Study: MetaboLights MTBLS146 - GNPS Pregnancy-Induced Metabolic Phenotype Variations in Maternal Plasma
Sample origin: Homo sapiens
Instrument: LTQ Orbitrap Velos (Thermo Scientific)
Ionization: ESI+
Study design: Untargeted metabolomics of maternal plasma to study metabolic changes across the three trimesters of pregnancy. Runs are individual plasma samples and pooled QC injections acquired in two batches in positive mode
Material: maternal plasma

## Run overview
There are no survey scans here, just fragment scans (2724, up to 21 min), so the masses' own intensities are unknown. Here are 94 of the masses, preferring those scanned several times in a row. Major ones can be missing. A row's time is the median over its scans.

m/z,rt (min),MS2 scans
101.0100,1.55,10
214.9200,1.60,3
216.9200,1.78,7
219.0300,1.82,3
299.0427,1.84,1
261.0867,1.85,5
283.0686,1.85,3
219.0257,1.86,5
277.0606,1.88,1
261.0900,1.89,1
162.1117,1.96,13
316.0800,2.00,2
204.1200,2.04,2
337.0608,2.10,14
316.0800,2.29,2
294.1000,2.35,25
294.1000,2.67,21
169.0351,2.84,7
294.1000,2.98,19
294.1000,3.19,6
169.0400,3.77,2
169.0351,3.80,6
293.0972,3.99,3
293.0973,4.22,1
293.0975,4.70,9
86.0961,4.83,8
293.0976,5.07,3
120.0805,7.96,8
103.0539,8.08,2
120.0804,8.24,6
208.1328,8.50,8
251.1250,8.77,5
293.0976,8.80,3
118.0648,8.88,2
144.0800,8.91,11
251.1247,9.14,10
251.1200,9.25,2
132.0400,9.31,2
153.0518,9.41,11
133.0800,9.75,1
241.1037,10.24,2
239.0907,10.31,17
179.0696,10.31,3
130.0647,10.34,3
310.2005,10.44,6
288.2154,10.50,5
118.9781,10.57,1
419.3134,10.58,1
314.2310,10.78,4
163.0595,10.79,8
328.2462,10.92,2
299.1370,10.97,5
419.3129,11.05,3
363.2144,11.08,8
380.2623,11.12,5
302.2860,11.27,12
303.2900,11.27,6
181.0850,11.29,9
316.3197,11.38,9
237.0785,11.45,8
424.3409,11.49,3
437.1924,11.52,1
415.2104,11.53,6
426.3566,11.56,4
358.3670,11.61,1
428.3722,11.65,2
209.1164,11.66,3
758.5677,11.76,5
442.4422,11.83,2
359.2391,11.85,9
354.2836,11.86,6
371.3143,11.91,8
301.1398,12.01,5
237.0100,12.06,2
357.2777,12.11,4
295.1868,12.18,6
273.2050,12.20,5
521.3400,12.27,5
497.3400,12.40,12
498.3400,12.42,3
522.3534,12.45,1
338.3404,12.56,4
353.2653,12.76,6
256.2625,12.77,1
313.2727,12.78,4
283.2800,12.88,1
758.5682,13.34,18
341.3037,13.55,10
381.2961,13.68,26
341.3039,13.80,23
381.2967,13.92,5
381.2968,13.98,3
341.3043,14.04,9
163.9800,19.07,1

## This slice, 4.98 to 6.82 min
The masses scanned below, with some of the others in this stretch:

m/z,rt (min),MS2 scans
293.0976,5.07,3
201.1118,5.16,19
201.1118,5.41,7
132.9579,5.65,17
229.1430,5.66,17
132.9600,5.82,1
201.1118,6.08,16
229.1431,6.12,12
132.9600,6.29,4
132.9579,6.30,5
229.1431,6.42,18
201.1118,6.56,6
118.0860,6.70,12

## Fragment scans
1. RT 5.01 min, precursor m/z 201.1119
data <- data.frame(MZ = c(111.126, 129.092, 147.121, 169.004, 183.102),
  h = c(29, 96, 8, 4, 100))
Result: Ion formula probably C10H17O4+. This scan alone may not settle the call.
Annotated peaks: 129.092 C7H13O2+ (C3H4O2 lost); 183.102 C10H15O3+ (H2O lost)

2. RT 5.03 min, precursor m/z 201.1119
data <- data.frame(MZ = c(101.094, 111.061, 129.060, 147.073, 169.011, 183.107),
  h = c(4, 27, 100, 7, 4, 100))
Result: Ion formula probably C10H17O4+. This scan alone may not settle the call. Some main peaks are unassigned, so the spectrum may be mixed.

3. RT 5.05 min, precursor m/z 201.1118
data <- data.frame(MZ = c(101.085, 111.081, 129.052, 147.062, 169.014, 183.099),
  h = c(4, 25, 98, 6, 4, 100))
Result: Ion formula probably C10H17O4+. This scan alone may not settle the call.

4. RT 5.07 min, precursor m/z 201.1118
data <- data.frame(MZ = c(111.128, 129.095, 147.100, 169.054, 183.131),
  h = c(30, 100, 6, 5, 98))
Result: Ion formula probably C10H17O4+. This scan alone may not settle the call. Some main peaks are unassigned, so the spectrum may be mixed.

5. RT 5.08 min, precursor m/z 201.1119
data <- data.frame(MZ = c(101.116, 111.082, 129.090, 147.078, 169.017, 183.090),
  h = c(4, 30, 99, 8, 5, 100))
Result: Ion formula probably C10H17O4+. This scan alone may not settle the call. Some main peaks are unassigned, so the spectrum may be mixed.

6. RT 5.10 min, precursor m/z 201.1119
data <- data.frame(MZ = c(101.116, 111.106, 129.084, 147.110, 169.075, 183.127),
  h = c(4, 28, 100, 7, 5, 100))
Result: Ion formula probably C10H17O4+. This scan alone may not settle the call. Some main peaks are unassigned, so the spectrum may be mixed.

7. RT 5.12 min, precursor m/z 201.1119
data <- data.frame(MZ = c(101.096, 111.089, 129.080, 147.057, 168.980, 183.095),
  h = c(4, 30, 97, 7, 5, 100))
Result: Ion formula probably C10H17O4+. This scan alone may not settle the call. Some main peaks are unassigned, so the spectrum may be mixed.

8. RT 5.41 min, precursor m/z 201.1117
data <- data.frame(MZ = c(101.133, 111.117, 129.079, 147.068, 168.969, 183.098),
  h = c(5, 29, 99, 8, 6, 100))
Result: Ion formula probably C10H17O4+. This scan alone may not settle the call.

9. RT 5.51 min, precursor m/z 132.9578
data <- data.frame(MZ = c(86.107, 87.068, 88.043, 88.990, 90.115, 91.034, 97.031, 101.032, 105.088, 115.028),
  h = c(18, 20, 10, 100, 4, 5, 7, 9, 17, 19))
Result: Reads as inorganic or metal-containing ion. This scan alone may not settle the call.

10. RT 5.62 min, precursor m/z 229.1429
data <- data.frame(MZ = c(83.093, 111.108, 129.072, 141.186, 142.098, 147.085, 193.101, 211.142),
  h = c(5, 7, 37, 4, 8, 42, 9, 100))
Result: Ion formula probably C12H21O4+. This scan alone may not settle the call. Some main peaks are unassigned, so the spectrum may be mixed.

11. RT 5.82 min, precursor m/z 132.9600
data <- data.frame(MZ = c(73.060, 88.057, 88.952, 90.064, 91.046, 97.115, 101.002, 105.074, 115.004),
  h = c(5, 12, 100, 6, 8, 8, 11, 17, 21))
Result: Reads as inorganic or metal-containing ion. This scan alone may not settle the call.

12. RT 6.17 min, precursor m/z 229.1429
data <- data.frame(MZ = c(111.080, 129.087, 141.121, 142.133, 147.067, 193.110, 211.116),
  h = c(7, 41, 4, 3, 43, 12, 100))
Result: Ion formula probably C12H21O4+. This scan alone may not settle the call. Some main peaks are unassigned, so the spectrum may be mixed.

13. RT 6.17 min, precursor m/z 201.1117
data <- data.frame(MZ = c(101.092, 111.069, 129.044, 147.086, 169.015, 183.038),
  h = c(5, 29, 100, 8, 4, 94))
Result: Ion formula probably C10H17O4+. This scan alone may not settle the call. Some main peaks are unassigned, so the spectrum may be mixed.

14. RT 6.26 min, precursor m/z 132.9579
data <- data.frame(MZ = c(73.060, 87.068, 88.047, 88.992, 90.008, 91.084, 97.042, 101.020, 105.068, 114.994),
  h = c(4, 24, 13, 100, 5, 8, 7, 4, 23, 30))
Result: Reads as inorganic or metal-containing ion. This scan alone may not settle the call.

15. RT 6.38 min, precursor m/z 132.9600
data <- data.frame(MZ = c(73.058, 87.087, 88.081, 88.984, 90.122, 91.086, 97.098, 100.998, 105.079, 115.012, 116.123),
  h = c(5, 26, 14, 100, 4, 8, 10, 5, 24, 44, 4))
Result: Reads as inorganic or metal-containing ion. This scan alone may not settle the call.

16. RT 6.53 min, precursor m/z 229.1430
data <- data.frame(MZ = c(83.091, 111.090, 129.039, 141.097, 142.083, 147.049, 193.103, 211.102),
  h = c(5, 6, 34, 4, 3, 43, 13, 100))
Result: Ion formula probably C12H21O4+. This scan alone may not settle the call. Some main peaks are unassigned, so the spectrum may be mixed.

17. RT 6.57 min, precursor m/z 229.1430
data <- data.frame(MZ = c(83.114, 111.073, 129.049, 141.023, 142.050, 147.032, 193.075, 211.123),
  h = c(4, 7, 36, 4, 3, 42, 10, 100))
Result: Ion formula probably C12H21O4+. This scan alone may not settle the call. Some main peaks are unassigned, so the spectrum may be mixed.

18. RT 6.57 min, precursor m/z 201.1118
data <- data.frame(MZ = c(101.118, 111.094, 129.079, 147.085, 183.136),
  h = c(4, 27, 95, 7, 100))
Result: Ion formula probably C10H17O4+. This scan alone may not settle the call. Some main peaks are unassigned, so the spectrum may be mixed.

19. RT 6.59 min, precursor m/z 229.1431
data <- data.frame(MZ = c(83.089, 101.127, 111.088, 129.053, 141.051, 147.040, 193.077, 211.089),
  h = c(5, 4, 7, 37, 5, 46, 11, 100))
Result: Ion formula probably C12H21O4+. This scan alone may not settle the call. Some main peaks are unassigned, so the spectrum may be mixed.

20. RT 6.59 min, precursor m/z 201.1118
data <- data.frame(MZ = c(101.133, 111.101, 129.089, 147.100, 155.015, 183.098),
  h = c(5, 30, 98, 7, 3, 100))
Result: Ion formula probably C10H17O4+. This scan alone may not settle the call.

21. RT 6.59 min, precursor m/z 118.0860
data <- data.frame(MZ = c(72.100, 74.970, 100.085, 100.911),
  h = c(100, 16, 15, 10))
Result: Ion formula probably C5H12NO2+. Some main peaks are unassigned, so the spectrum may be mixed.

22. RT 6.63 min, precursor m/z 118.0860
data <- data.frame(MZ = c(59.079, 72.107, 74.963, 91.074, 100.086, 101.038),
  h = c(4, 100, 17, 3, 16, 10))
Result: The ion is C5H12NO2+. Some main peaks are unassigned, so the spectrum may be mixed.

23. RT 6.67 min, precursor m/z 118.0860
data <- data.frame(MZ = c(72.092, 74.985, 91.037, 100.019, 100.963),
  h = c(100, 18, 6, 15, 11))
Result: Ion formula probably C5H12NO2+. Some main peaks are unassigned, so the spectrum may be mixed.

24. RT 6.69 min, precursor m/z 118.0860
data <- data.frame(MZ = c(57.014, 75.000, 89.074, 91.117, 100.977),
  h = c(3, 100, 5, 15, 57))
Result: Ion formula probably C5H12NO2+. Some main peaks are unassigned, so the spectrum may be mixed.

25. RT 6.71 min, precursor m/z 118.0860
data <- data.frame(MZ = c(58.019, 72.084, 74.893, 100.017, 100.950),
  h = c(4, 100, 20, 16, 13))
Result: Ion formula probably C5H12NO2+.

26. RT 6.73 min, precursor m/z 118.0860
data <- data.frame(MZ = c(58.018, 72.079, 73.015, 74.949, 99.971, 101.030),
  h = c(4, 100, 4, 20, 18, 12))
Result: Ion formula probably C5H12NO2+.

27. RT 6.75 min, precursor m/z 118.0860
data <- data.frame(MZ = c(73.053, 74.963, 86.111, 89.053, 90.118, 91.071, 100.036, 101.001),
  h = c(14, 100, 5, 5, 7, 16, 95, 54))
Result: Ion formula probably C5H12NO2+. This scan alone may not settle the call. Some main peaks are unassigned, so the spectrum may be mixed.

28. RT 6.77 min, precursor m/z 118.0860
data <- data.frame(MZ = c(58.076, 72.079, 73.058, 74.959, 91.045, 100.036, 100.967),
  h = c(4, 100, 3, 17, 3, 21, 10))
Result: Ion formula probably C5H12NO2+.
Annotated peaks: 72.079 C4H10N+ (CH2O2 lost)

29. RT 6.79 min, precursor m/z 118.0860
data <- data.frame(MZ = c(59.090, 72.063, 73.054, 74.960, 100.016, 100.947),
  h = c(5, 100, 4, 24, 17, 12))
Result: Ion formula probably C5H12NO2+. Some main peaks are unassigned, so the spectrum may be mixed.

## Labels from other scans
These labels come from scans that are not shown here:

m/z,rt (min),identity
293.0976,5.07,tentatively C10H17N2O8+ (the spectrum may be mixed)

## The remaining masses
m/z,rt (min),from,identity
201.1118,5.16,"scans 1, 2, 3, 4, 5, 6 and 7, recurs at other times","tentatively C10H17O4+ (perhaps background, or a peak's tail)"
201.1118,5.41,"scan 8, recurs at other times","tentatively C10H17O4+ (perhaps background, or a peak's tail)"
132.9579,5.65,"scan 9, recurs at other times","probably an inorganic or metal-containing ion (perhaps background, or a peak's tail)"
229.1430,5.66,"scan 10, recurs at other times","tentatively C12H21O4+ (the spectrum may be mixed) (perhaps background, or a peak's tail)"
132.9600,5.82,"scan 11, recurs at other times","probably an inorganic or metal-containing ion (perhaps background, or a peak's tail)"
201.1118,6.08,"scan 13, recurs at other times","tentatively C10H17O4+ (the spectrum may be mixed) (perhaps background, or a peak's tail)"
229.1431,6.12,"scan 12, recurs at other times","tentatively C12H21O4+ (the spectrum may be mixed) (perhaps background, or a peak's tail)"
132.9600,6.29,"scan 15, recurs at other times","probably an inorganic or metal-containing ion (perhaps background, or a peak's tail)"
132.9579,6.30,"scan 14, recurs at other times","probably an inorganic or metal-containing ion (perhaps background, or a peak's tail)"
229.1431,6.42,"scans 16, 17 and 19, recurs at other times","tentatively C12H21O4+ (the spectrum may be mixed) (perhaps background, or a peak's tail)"
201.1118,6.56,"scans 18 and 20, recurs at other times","tentatively C10H17O4+ (the spectrum may be mixed) (perhaps background, or a peak's tail)"
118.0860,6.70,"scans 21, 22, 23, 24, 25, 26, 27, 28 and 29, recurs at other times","tentatively C5H12NO2+ (the spectrum may be mixed) (perhaps background, or a peak's tail)"